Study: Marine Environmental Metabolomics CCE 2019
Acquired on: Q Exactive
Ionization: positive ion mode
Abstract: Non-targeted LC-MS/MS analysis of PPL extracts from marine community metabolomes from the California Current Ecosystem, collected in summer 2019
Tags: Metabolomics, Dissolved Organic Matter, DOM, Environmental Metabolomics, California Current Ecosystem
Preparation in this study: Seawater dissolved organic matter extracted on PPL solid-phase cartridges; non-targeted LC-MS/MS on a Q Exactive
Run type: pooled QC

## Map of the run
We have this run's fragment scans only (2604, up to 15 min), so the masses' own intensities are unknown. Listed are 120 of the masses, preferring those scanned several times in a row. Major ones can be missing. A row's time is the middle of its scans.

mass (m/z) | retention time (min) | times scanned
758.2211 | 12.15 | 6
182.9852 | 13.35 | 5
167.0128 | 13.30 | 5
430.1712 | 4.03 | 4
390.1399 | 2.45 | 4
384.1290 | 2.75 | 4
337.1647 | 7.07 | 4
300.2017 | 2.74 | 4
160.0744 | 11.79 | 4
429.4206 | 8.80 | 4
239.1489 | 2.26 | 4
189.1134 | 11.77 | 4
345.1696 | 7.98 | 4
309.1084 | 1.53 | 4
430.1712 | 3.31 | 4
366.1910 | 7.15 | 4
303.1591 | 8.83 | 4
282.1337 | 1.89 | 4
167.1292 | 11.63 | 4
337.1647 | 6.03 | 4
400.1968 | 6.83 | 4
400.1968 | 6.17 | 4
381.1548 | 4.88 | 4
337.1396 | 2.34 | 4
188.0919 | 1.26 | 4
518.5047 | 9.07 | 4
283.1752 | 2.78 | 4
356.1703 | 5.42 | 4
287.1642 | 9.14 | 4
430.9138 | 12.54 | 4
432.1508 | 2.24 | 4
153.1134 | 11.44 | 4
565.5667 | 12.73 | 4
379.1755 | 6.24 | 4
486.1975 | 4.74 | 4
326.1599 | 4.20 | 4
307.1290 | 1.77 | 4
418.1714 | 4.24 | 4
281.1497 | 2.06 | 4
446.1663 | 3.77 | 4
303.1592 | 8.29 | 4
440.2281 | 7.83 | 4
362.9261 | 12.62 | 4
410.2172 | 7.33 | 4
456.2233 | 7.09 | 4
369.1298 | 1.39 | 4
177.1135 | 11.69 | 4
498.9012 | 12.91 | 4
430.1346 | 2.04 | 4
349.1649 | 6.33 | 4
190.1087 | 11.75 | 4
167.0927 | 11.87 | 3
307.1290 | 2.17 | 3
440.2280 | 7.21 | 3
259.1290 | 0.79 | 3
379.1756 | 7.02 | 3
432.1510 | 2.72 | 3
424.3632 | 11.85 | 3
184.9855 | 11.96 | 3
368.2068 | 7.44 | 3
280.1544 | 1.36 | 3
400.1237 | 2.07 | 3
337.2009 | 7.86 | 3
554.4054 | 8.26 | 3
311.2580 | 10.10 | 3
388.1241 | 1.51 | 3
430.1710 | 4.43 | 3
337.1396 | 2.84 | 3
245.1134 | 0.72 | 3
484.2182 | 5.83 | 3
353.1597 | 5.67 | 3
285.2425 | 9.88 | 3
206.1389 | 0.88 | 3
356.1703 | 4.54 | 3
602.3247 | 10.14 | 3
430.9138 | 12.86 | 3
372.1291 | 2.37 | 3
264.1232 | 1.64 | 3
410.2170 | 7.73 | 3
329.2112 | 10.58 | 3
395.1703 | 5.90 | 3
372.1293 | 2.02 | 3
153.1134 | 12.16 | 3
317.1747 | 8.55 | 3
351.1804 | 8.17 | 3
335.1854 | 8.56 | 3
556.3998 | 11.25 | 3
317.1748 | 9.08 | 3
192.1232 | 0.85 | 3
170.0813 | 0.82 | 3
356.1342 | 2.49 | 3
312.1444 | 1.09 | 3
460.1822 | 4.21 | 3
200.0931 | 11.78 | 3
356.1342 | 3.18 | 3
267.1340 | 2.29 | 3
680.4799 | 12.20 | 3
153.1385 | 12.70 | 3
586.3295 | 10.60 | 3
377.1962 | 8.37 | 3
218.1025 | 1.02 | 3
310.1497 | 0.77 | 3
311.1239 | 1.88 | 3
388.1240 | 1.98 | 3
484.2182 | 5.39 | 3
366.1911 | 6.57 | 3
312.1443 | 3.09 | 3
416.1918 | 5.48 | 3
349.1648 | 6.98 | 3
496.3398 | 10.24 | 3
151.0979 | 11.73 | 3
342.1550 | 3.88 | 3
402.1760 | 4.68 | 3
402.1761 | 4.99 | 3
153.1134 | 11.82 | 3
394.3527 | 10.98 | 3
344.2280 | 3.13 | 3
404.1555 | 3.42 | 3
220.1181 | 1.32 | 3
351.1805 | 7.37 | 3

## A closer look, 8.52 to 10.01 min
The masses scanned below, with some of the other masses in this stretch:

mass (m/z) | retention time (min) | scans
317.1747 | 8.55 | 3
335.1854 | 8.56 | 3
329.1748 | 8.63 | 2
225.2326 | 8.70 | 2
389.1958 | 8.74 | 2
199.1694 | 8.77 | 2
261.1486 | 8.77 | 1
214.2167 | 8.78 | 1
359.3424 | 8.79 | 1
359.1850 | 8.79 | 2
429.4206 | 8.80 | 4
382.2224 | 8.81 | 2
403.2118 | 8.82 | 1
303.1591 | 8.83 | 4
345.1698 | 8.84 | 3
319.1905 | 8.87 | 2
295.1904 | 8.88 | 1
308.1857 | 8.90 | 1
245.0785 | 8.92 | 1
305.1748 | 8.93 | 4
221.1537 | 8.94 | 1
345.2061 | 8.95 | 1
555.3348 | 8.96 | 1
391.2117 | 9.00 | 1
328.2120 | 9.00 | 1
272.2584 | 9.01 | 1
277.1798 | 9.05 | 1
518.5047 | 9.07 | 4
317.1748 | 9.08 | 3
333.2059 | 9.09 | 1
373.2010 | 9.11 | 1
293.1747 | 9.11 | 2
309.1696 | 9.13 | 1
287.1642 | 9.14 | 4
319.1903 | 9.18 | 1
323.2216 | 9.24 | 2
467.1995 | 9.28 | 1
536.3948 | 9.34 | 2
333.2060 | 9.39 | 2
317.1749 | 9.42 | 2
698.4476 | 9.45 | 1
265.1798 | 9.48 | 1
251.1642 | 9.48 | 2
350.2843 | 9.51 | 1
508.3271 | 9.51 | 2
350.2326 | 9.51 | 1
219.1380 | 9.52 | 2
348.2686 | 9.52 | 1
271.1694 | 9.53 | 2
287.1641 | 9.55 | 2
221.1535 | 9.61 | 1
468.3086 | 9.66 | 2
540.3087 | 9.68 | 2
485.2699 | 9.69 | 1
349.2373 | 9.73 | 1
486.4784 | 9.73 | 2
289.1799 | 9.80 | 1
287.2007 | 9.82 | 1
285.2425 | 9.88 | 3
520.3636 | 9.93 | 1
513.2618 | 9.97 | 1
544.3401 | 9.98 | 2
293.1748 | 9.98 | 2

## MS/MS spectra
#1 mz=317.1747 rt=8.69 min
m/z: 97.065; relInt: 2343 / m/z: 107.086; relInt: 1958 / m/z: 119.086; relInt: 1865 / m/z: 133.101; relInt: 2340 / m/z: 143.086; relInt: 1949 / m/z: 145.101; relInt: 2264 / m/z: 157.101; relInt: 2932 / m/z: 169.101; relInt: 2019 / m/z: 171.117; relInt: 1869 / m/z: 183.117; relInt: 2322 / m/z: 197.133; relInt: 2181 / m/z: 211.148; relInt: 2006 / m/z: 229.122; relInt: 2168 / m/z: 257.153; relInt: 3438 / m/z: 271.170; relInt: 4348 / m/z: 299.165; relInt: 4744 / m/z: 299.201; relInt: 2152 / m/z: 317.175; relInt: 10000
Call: The ion is C19H25O4+. (p = 1.00).
Annotated peaks: 97.065 = C6H9O+; 107.086 = C8H11+; 119.086 = C9H11+ (C10H14O4 lost); 143.086 = C11H11+ (C8H14O4 lost); 157.101 = C12H13+ (C7H12O4 lost); 169.101 = C13H13+ (C6H12O4 lost); 171.117 = C13H15+ (C6H10O4 lost); 183.117 = C14H15+ (C5H10O4 lost); 197.133 = C15H17+ (C4H8O4 lost); 271.170 = C18H23O2+ (CH2O2 lost); 299.165 = C19H23O3+ (H2O lost); 317.175 = precursor

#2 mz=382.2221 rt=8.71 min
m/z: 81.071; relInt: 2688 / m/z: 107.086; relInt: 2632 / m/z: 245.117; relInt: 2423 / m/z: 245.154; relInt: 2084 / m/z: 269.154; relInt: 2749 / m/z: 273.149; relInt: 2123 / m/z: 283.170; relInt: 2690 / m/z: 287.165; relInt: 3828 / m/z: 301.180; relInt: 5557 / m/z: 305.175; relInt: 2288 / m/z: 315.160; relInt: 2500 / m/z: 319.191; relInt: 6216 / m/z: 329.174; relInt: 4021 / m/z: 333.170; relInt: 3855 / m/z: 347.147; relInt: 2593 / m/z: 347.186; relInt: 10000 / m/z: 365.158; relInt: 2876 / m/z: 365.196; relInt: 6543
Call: Ion C20H32NO6+, likely [M+NH4]+ of C20H28O6; structure open. (p = 0.98).
Annotated peaks: 81.071 = C6H9+; 107.086 = C8H11+; 245.154 = C16H21O2+ (C4H11NO4 lost); 269.154 = C18H21O2+; 283.170 = C19H23O2+; 287.165 = C18H23O3+; 315.160 = C19H23O4+; 347.186 = C20H27O5+ (H2O + NH3 lost); 365.196 = C20H29O6+ (NH3 lost)

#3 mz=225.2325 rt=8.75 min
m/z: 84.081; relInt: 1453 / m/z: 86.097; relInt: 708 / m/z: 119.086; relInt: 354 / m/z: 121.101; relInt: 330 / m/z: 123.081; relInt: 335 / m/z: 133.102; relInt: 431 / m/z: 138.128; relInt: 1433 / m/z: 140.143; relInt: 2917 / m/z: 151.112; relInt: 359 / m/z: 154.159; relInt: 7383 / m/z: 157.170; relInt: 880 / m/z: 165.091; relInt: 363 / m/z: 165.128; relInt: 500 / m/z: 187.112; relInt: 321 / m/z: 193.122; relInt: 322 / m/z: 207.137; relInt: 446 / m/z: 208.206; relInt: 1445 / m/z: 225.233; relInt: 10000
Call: Ion C14H29N2+, likely [M+H]+ of C14H28N2; structure open. (p = 0.92).
Annotated peaks: 84.081 = C5H10N+ (C9H19N lost); 86.097 = C5H12N+ (C9H17N lost); 119.086 = C9H11+; 121.101 = C9H13+; 138.128 = C9H16N+ (C5H13N lost); 140.143 = C9H18N+ (C5H11N lost); 154.159 = C10H20N+ (C4H9N lost); 157.170 = C9H21N2+ (C5H8 lost); 208.206 = C14H26N+ (NH3 lost); 225.233 = precursor

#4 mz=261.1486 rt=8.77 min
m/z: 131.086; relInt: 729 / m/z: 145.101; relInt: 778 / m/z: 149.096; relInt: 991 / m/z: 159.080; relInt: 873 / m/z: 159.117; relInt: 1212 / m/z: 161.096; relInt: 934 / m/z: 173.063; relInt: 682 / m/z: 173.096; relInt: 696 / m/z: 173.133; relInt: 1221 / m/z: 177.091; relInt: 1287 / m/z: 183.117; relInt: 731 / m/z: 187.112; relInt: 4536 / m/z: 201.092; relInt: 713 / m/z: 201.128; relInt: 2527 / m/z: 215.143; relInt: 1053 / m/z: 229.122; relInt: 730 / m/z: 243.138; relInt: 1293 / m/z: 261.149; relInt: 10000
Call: The ion is C16H21O3+. (p = 1.00).
Annotated peaks: 131.086 = C10H11+ (C6H10O3 lost); 149.096 = C10H13O+ (C6H8O2 lost); 159.080 = C11H11O+ (C5H10O2 lost); 159.117 = C12H15+ (C4H6O3 lost); 161.096 = C11H13O+ (C5H8O2 lost); 173.096 = C12H13O+ (C4H8O2 lost); 173.133 = C13H17+ (C3H4O3 lost); 177.091 = C11H13O2+ (C5H8O lost); 183.117 = C14H15+ (C2H6O3 lost); 187.112 = C13H15O+ (C3H6O2 lost); 201.092 = C13H13O2+ (C3H8O lost); 201.128 = C14H17O+ (C2H4O2 lost); 215.143 = C15H19O+ (CH2O2 lost); 243.138 = C16H19O2+ (H2O lost); 261.149 = precursor

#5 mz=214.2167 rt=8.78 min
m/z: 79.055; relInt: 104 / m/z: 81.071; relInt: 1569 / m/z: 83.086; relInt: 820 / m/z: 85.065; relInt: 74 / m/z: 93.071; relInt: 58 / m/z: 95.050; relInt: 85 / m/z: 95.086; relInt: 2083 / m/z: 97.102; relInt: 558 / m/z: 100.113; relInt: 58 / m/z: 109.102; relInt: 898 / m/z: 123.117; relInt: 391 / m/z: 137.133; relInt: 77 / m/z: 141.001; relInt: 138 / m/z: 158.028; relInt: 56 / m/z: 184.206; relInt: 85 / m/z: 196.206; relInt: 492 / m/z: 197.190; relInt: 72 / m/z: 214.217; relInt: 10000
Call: Ion C13H28NO+, likely [M+H]+ of C13H27NO; structure open. (p = 0.98).
Annotated peaks: 79.055 = C6H7+; 81.071 = C6H9+; 83.086 = C6H11+ (C7H17NO lost); 95.086 = C7H11+; 97.102 = C7H13+ (C6H15NO lost); 109.102 = C8H13+; 184.206 = C12H26N+ (CH2O lost); 196.206 = C13H26N+ (H2O lost); 214.217 = precursor
Possible structures for C13H27NO [M+H]+ (probability): 2-aminotridec-4-en-1-ol, CCCCCCCCC=CCC(N)CO: 0.23; 13-aminotridecan-2-one, CC(=O)CCCCCCCCCCCN: 0.13; 11-(oxiran-2-yl)undecan-1-amine, NCCCCCCCCCCCC1CO1: 0.08; not listed: 0.56

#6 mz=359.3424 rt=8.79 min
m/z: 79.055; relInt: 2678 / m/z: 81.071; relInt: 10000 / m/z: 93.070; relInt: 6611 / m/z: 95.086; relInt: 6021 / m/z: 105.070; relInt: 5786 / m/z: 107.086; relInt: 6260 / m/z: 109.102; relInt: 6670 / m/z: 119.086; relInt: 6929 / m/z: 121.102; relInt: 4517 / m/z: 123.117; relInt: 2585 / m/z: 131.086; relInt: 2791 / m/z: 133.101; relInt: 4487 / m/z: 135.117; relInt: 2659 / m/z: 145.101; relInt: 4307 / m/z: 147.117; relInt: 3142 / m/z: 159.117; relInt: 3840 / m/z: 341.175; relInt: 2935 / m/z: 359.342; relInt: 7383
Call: Ion C24H43N2+, likely [M+H]+ of C24H42N2; structure open. (p = 0.78).
Annotated peaks: 79.055 = C6H7+; 81.071 = C6H9+; 93.070 = C7H9+; 95.086 = C7H11+; 105.070 = C8H9+; 107.086 = C8H11+; 109.102 = C8H13+; 119.086 = C9H11+; 121.102 = C9H13+; 123.117 = C9H15+; 131.086 = C10H11+; 135.117 = C10H15+; 147.117 = C11H15+; 159.117 = C12H15+; 359.342 = precursor

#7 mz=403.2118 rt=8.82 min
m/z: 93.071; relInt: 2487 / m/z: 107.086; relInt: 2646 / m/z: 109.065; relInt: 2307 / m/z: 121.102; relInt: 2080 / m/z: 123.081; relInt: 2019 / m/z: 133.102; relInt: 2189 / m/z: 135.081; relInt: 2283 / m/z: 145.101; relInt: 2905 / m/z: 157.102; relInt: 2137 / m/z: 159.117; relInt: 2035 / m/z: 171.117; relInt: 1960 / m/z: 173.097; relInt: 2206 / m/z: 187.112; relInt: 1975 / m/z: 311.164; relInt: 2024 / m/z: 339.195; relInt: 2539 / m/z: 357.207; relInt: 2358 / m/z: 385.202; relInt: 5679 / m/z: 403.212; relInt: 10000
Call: The ion is C23H31O6+. (p = 1.00).
Annotated peaks: 93.071 = C7H9+; 107.086 = C8H11+; 109.065 = C7H9O+; 121.102 = C9H13+; 123.081 = C8H11O+; 135.081 = C9H11O+; 157.102 = C12H13+; 159.117 = C12H15+; 171.117 = C13H15+; 173.097 = C12H13O+; 187.112 = C13H15O+; 357.207 = C22H29O4+ (CH2O2 lost); 385.202 = C23H29O5+ (H2O lost); 403.212 = precursor

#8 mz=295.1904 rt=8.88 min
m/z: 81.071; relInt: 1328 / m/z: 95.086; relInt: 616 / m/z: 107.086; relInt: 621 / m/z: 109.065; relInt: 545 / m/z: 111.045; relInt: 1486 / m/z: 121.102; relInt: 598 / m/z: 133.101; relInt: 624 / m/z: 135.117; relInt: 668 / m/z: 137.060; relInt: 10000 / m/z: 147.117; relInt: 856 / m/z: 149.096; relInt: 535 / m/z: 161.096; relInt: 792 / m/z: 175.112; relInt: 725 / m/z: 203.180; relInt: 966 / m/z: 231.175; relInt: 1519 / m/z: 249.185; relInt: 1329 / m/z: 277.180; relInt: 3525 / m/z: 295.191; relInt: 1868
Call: Ion C17H27O4+, likely [M+H]+ of C17H26O4; structure open. (p = 0.85).
Annotated peaks: 81.071 = C6H9+; 95.086 = C7H11+; 107.086 = C8H11+ (C9H16O4 lost); 109.065 = C7H9O+ (C10H18O3 lost); 111.045 = C6H7O2+ (C11H20O2 lost); 121.102 = C9H13+ (C8H14O4 lost); 135.117 = C10H15+ (C7H12O4 lost); 137.060 = C8H9O2+ (C9H18O2 lost); 147.117 = C11H15+ (C6H12O4 lost); 149.096 = C10H13O+ (C7H14O3 lost); 161.096 = C11H13O+ (C6H14O3 lost); 175.112 = C12H15O+ (C5H12O3 lost); 203.180 = C15H23+ (C2H4O4 lost); 231.175 = C16H23O+ (CH2O2 + H2O lost); 249.185 = C16H25O2+ (CH2O2 lost); 277.180 = C17H25O3+ (H2O lost); 295.191 = precursor

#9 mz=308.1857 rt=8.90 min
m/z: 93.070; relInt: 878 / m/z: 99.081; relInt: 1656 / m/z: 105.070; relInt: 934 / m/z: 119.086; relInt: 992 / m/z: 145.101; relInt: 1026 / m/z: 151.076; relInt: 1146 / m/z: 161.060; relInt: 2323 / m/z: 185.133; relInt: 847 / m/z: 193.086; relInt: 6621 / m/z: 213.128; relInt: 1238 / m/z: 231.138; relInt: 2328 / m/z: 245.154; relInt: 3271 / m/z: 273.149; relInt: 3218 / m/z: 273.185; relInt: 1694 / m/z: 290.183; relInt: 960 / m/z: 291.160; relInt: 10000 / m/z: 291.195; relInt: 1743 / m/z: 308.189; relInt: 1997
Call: Ion C17H26NO4+, likely [M+NH4]+ of C17H22O4; structure open. (p = 0.94).
Annotated peaks: 93.070 = C7H9+; 99.081 = C6H11O+; 105.070 = C8H9+; 119.086 = C9H11+ (C8H15NO4 lost); 151.076 = C9H11O2+ (C8H15NO2 lost); 161.060 = C10H9O2+ (C7H17NO2 lost); 185.133 = C14H17+ (C3H9NO4 lost); 193.086 = C11H13O3+ (C6H13NO lost); 213.128 = C15H17O+; 245.154 = C16H21O2+ (CH5NO2 lost); 273.149 = C17H21O3+ (H2O + NH3 lost); 291.160 = C17H23O4+ (NH3 lost); 308.189 = precursor

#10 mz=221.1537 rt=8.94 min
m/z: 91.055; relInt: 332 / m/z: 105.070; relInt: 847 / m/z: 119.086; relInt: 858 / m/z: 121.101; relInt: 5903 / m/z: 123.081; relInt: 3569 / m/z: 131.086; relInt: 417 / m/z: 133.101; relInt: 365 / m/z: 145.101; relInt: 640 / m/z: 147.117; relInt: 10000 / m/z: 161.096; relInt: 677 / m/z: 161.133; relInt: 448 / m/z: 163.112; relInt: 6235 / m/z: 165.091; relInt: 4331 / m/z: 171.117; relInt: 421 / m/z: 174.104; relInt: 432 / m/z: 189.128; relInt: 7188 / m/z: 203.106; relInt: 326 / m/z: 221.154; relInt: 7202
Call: The ion is C14H21O2+. (p = 1.00).
Annotated peaks: 105.070 = C8H9+ (C6H12O2 lost); 119.086 = C9H11+ (C5H10O2 lost); 121.101 = C9H13+ (C5H8O2 lost); 123.081 = C8H11O+ (C6H10O lost); 131.086 = C10H11+ (C4H10O2 lost); 147.117 = C11H15+ (C3H6O2 lost); 161.096 = C11H13O+ (C3H8O lost); 161.133 = C12H17+ (C2H4O2 lost); 163.112 = C11H15O+ (C3H6O lost); 165.091 = C10H13O2+ (C4H8 lost); 171.117 = C13H15+; 189.128 = C13H17O+ (CH4O lost); 221.154 = precursor

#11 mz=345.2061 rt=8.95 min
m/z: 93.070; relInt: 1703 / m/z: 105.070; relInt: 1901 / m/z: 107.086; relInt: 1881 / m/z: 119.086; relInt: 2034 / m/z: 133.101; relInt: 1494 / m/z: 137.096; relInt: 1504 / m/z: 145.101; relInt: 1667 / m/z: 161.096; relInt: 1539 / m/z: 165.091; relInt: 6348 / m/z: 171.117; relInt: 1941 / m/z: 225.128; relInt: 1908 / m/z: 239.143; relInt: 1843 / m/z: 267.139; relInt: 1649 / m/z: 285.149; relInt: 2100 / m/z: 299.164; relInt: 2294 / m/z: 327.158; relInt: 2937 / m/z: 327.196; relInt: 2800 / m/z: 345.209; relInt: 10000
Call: The ion is C21H29O4+. (p = 1.00).
Annotated peaks: 93.070 = C7H9+; 105.070 = C8H9+; 107.086 = C8H11+; 119.086 = C9H11+; 137.096 = C9H13O+; 161.096 = C11H13O+ (C10H16O3 lost); 165.091 = C10H13O2+ (C11H16O2 lost); 171.117 = C13H15+ (C8H14O4 lost); 225.128 = C16H17O+ (C5H12O3 lost); 267.139 = C18H19O2+; 327.196 = C21H27O3+ (H2O lost); 345.209 = precursor

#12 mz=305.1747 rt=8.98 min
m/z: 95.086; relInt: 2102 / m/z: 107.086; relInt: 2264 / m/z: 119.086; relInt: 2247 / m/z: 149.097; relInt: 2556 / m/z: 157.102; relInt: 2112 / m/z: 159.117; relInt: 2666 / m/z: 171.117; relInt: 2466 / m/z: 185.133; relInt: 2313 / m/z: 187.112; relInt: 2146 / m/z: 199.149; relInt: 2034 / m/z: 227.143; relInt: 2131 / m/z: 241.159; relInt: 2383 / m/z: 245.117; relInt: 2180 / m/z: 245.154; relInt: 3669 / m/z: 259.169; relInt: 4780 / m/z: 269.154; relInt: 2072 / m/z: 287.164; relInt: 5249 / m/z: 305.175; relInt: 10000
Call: The ion is C18H25O4+. (p = 1.00).
Annotated peaks: 95.086 = C7H11+; 107.086 = C8H11+ (C10H14O4 lost); 119.086 = C9H11+ (C9H14O4 lost); 149.097 = C10H13O+ (C8H12O3 lost); 157.102 = C12H13+ (C6H12O4 lost); 159.117 = C12H15+ (C6H10O4 lost); 171.117 = C13H15+ (C5H10O4 lost); 185.133 = C14H17+ (C4H8O4 lost); 187.112 = C13H15O+ (C5H10O3 lost); 199.149 = C15H19+ (C3H6O4 lost); 227.143 = C16H19O+ (C2H6O3 lost); 241.159 = C17H21O+ (CH2O2 + H2O lost); 245.154 = C16H21O2+ (C2H4O2 lost); 259.169 = C17H23O2+ (CH2O2 lost); 269.154 = C18H21O2+ (2 H2O lost); 287.164 = C18H23O3+ (H2O lost); 305.175 = precursor

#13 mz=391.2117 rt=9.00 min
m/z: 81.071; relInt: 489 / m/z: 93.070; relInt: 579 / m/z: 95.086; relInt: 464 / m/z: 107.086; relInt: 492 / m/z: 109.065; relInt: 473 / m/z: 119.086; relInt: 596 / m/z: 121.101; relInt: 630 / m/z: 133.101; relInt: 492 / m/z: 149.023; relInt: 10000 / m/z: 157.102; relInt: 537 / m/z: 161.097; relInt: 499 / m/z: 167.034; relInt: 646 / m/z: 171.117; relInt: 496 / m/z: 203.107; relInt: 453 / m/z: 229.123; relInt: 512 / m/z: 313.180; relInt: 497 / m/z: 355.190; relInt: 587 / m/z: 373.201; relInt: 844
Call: The ion is C22H31O6+. (p = 1.00).
Annotated peaks: 81.071 = C6H9+; 93.070 = C7H9+; 95.086 = C7H11+; 107.086 = C8H11+; 109.065 = C7H9O+; 119.086 = C9H11+; 121.101 = C9H13+; 149.023 = C8H5O3+; 157.102 = C12H13+; 161.097 = C11H13O+; 167.034 = C8H7O4+; 171.117 = C13H15+; 203.107 = C13H15O2+ (C9H16O4 lost); 229.123 = C15H17O2+ (C7H14O4 lost); 313.180 = C20H25O3+ (C2H6O3 lost)

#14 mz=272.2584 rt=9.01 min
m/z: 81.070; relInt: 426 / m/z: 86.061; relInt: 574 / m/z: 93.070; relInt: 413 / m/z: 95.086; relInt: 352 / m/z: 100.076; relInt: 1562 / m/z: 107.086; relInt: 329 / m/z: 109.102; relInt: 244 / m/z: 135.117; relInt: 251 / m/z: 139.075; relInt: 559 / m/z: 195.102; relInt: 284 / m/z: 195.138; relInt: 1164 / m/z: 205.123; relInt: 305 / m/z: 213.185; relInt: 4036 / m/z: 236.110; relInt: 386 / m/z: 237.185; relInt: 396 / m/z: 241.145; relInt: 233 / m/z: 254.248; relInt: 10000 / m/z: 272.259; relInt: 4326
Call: The ion is C16H34NO2+. (p = 1.00).
Annotated peaks: 81.070 = C6H9+; 86.061 = C4H8NO+ (C12H26O lost); 93.070 = C7H9+; 100.076 = C5H10NO+ (C11H24O lost); 213.185 = C13H25O2+ (C3H9N lost); 254.248 = C16H32NO+ (H2O lost); 272.259 = precursor

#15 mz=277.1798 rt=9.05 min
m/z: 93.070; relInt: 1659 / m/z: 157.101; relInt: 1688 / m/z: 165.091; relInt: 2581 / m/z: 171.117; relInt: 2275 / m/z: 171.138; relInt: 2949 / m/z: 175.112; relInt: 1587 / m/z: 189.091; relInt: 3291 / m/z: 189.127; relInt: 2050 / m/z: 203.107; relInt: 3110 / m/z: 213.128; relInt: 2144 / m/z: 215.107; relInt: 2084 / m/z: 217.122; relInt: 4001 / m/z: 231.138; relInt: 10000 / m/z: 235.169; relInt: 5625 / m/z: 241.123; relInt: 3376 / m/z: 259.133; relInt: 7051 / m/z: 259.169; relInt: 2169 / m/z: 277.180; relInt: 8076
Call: The ion is C17H25O3+. (p = 1.00).
Annotated peaks: 93.070 = C7H9+ (C10H16O3 lost); 157.101 = C12H13+ (C5H12O3 lost); 165.091 = C10H13O2+ (C7H12O lost); 171.117 = C13H15+ (C4H10O3 lost); 171.138 = C10H19O2+ (C7H6O lost); 175.112 = C12H15O+ (C5H10O2 lost); 189.091 = C12H13O2+ (C5H12O lost); 189.127 = C13H17O+ (C4H8O2 lost); 203.107 = C13H15O2+ (C4H10O lost); 213.128 = C15H17O+; 215.107 = C14H15O2+; 217.122 = C14H17O2+ (C3H8O lost); 231.138 = C15H19O2+ (C2H6O lost); 235.169 = C15H23O2+ (C2H2O lost); 277.180 = precursor

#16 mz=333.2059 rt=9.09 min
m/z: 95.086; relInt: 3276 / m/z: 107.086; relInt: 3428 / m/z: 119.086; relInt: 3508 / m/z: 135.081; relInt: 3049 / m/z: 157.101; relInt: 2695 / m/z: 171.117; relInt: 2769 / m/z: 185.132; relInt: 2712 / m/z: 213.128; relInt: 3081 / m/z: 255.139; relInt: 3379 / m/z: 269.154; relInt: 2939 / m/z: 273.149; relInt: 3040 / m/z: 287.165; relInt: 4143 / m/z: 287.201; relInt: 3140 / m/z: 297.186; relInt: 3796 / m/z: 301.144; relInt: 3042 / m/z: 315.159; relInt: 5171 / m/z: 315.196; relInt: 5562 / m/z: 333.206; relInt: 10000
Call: The ion is C20H29O4+. (p = 1.00).
Annotated peaks: 95.086 = C7H11+; 107.086 = C8H11+; 119.086 = C9H11+; 135.081 = C9H11O+ (C11H18O3 lost); 157.101 = C12H13+ (C8H16O4 lost); 171.117 = C13H15+ (C7H14O4 lost); 185.132 = C14H17+ (C6H12O4 lost); 213.128 = C15H17O+ (C5H12O3 lost); 255.139 = C17H19O2+; 269.154 = C18H21O2+; 273.149 = C17H21O3+ (C3H8O lost); 287.165 = C18H23O3+ (C2H6O lost); 287.201 = C19H27O2+ (CH2O2 lost); 297.186 = C20H25O2+ (2 H2O lost); 315.196 = C20H27O3+ (H2O lost); 333.206 = precursor

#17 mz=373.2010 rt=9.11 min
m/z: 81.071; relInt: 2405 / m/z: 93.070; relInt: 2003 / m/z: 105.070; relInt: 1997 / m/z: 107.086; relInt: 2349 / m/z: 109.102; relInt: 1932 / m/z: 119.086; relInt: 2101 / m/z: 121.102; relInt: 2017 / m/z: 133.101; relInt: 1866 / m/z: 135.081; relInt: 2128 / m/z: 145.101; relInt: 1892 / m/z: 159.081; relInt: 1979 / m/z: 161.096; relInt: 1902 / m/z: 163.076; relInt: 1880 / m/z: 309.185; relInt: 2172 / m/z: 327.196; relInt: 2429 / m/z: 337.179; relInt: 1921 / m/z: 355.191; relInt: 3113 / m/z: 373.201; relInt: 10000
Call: The ion is C22H29O5+. (p = 1.00).
Annotated peaks: 81.071 = C6H9+; 93.070 = C7H9+; 105.070 = C8H9+; 107.086 = C8H11+; 109.102 = C8H13+; 119.086 = C9H11+; 121.102 = C9H13+; 135.081 = C9H11O+; 159.081 = C11H11O+; 161.096 = C11H13O+; 163.076 = C10H11O2+; 327.196 = C21H27O3+ (CH2O2 lost); 355.191 = C22H27O4+ (H2O lost); 373.201 = precursor

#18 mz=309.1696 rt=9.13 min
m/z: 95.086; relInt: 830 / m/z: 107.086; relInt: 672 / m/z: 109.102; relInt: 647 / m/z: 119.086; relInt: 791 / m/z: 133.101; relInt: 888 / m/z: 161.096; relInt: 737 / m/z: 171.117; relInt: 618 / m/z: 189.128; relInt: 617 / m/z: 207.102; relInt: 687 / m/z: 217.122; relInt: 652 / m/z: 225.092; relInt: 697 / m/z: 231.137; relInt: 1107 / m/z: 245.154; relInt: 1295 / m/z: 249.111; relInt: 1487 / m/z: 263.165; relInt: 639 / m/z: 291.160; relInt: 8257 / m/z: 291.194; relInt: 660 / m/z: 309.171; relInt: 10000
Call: Ion C17H25O5+, likely [M+H]+ of C17H24O5; structure open. (p = 0.93).
Annotated peaks: 95.086 = C7H11+; 107.086 = C8H11+; 109.102 = C8H13+; 119.086 = C9H11+ (C8H14O5 lost); 161.096 = C11H13O+ (C6H12O4 lost); 171.117 = C13H15+ (C4H10O5 lost); 189.128 = C13H17O+ (C4H8O4 lost); 207.102 = C12H15O3+ (C5H10O2 lost); 217.122 = C14H17O2+ (C3H8O3 lost); 225.092 = C15H13O2+; 245.154 = C16H21O2+ (CH2O2 + H2O lost); 263.165 = C16H23O3+ (CH2O2 lost); 291.160 = C17H23O4+ (H2O lost); 309.171 = precursor

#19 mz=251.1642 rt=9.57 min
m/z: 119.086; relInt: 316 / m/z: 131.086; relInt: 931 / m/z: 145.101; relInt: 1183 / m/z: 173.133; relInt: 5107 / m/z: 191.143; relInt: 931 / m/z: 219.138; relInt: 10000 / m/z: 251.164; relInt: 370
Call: Ion C15H23O3+, likely [M+H]+ of C15H22O3; structure open. (p = 0.96).
Annotated peaks: 131.086 = C10H11+ (C5H12O3 lost); 173.133 = C13H17+ (C2H6O3 lost); 191.143 = C13H19O+ (C2H4O2 lost); 219.138 = C14H19O2+ (CH4O lost); 251.164 = precursor
Possible structures for C15H22O3 [M+H]+ (probability): C=C1C2CCC(C)(C)C1CCC(=O)C2C(=O)OC: 0.06; 3-(2-adamantyl)-2-(methoxymethyl)prop-2-enoic acid, COCC(=CC1C2CC3CC(C2)CC1C3)C(=O)O: 0.04; not listed: 0.90

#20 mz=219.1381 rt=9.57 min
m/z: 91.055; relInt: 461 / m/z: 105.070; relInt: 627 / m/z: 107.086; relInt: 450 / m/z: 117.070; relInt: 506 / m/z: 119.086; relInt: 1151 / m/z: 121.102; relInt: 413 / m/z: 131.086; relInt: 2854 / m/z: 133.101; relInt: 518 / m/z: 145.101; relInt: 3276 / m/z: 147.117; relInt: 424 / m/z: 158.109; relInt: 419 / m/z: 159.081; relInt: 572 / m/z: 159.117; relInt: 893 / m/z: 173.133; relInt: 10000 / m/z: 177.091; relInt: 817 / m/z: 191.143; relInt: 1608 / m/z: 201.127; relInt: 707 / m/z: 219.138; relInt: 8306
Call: The ion is C14H19O2+. (p = 1.00).
Annotated peaks: 91.055 = C7H7+ (C7H12O2 lost); 105.070 = C8H9+ (C6H10O2 lost); 107.086 = C8H11+ (C6H8O2 lost); 117.070 = C9H9+ (C5H10O2 lost); 119.086 = C9H11+ (C5H8O2 lost); 121.102 = C9H13+ (C5H6O2 lost); 131.086 = C10H11+ (C4H8O2 lost); 147.117 = C11H15+ (C3H4O2 lost); 159.081 = C11H11O+ (C3H8O lost); 159.117 = C12H15+ (C2H4O2 lost); 173.133 = C13H17+ (CH2O2 lost); 177.091 = C11H13O2+ (C3H6 lost); 191.143 = C13H19O+ (CO lost); 201.127 = C14H17O+ (H2O lost); 219.138 = precursor

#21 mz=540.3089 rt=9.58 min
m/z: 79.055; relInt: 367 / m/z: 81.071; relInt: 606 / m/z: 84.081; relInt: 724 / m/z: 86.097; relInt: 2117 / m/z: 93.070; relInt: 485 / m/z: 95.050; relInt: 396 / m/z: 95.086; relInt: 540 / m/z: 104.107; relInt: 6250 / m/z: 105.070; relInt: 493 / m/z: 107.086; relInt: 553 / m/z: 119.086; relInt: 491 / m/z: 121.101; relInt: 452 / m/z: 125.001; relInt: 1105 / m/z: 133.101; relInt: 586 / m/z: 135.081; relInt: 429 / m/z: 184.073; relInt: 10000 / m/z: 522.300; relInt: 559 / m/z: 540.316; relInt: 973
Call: LPC 20:6, C28H46NO7P, [M+H]+; lysophosphatidylcholine by its class-specific fragments.
Annotated peaks: 81.071 = C6H9+; 84.081 = C5H10N+; 86.097 = C5H12N+; 93.070 = C7H9+; 95.086 = C7H11+; 104.107 = C5H14NO+; 105.070 = C8H9+; 107.086 = C8H11+; 119.086 = C9H11+; 121.101 = C9H13+; 125.001 = C2H6O4P+; 135.081 = C9H11O+; 184.073 = C5H15NO4P+; 522.300 = C28H45NO6P+ (H2O lost); 540.316 = precursor

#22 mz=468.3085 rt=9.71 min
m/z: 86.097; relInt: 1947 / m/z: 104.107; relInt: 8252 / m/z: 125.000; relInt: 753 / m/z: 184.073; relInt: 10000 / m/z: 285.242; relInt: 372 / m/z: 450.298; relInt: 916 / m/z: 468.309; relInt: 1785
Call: Fragments are those of a lysophosphatidylcholine. Mass fits LPC 14:0, C22H46NO7P, as [M+H]+.
Annotated peaks: 86.097 = C5H12N+; 104.107 = C5H14NO+; 125.000 = C2H6O4P+; 184.073 = C5H15NO4P+; 468.309 = precursor

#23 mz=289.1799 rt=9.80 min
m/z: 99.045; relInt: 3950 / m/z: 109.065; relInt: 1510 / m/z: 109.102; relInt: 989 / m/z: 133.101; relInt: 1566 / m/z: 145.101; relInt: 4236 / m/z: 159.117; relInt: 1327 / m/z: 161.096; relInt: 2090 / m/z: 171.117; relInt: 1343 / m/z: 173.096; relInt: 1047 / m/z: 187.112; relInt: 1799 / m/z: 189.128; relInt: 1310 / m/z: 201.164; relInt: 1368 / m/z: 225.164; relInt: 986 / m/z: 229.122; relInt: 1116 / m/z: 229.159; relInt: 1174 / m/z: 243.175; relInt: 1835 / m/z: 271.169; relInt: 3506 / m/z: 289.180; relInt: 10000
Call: The ion is C18H25O3+. (p = 1.00).
Annotated peaks: 99.045 = C5H7O2+ (C13H18O lost); 109.065 = C7H9O+ (C11H16O2 lost); 109.102 = C8H13+ (C10H12O3 lost); 159.117 = C12H15+ (C6H10O3 lost); 161.096 = C11H13O+ (C7H12O2 lost); 171.117 = C13H15+ (C5H10O3 lost); 173.096 = C12H13O+ (C6H12O2 lost); 187.112 = C13H15O+ (C5H10O2 lost); 189.128 = C13H17O+ (C5H8O2 lost); 201.164 = C15H21+ (C3H4O3 lost); 225.164 = C17H21+ (CH2O2 + H2O lost); 229.122 = C15H17O2+ (C3H8O lost); 243.175 = C17H23O+ (CH2O2 lost); 289.180 = precursor

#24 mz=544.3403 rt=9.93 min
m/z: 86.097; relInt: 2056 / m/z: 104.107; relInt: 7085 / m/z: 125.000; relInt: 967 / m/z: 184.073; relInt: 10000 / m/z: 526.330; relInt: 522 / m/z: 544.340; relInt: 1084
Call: lysophosphatidylcholine; LPC 20:4; C28H50NO7P; [M+H]+. Double-bond position and branching are not determined.
Annotated peaks: 86.097 = C5H12N+; 104.107 = C5H14NO+; 125.000 = C2H6O4P+; 184.073 = C5H15NO4P+; 526.330 = C28H49NO6P+ (H2O lost); 544.340 = precursor

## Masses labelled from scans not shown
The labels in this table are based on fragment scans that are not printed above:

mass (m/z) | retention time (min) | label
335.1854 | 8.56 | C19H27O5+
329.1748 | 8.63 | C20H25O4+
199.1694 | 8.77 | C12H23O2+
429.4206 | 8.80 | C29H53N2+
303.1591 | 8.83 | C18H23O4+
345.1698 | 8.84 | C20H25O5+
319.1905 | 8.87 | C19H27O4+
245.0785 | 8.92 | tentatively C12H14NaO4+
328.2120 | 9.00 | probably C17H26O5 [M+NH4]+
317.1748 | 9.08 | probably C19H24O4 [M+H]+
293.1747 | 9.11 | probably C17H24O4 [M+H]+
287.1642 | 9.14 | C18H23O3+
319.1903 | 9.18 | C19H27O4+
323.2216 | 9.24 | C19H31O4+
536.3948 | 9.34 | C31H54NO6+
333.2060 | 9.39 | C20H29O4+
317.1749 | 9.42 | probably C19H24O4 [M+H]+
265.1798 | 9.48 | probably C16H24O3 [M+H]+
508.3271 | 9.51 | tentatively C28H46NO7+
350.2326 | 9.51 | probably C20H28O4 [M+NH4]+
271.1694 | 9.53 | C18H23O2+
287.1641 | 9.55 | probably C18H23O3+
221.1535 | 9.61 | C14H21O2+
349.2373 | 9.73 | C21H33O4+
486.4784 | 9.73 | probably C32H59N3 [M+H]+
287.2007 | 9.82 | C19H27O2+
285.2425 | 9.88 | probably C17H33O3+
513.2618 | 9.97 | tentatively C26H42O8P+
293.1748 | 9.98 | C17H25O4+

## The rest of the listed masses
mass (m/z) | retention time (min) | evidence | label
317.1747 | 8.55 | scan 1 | C19H25O4+
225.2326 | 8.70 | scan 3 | probably C14H28N2 [M+H]+
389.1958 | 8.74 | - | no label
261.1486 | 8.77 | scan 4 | C16H21O3+
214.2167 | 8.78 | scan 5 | probably C13H27NO [M+H]+
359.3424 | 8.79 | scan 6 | probably C24H42N2 [M+H]+
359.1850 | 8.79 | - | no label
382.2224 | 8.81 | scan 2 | probably C20H28O6 [M+NH4]+
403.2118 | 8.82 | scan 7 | C23H31O6+
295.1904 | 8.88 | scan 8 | probably C17H26O4 [M+H]+
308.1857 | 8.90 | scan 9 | probably C17H22O4 [M+NH4]+
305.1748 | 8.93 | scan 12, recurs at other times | C18H25O4+ (perhaps background, or a peak's tail)
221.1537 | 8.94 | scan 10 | C14H21O2+
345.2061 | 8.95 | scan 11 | C21H29O4+
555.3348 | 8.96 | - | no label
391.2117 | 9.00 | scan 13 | C22H31O6+
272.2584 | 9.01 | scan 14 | C16H34NO2+
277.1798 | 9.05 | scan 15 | C17H25O3+
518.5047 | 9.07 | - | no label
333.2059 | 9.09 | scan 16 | C20H29O4+
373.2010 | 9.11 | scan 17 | C22H29O5+
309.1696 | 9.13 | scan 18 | probably C17H24O5 [M+H]+
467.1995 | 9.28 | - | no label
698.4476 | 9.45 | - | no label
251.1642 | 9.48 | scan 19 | probably C15H22O3 [M+H]+
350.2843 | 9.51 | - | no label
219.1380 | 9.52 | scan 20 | C14H19O2+
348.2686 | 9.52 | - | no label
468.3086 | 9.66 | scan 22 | LPC 14:0, C22H46NO7P [M+H]+
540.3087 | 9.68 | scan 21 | LPC 20:6, C28H46NO7P [M+H]+
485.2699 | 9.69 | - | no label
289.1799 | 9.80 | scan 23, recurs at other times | C18H25O3+ (perhaps background, or a peak's tail)
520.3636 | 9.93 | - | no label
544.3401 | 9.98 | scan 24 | LPC 20:4, C28H50NO7P [M+H]+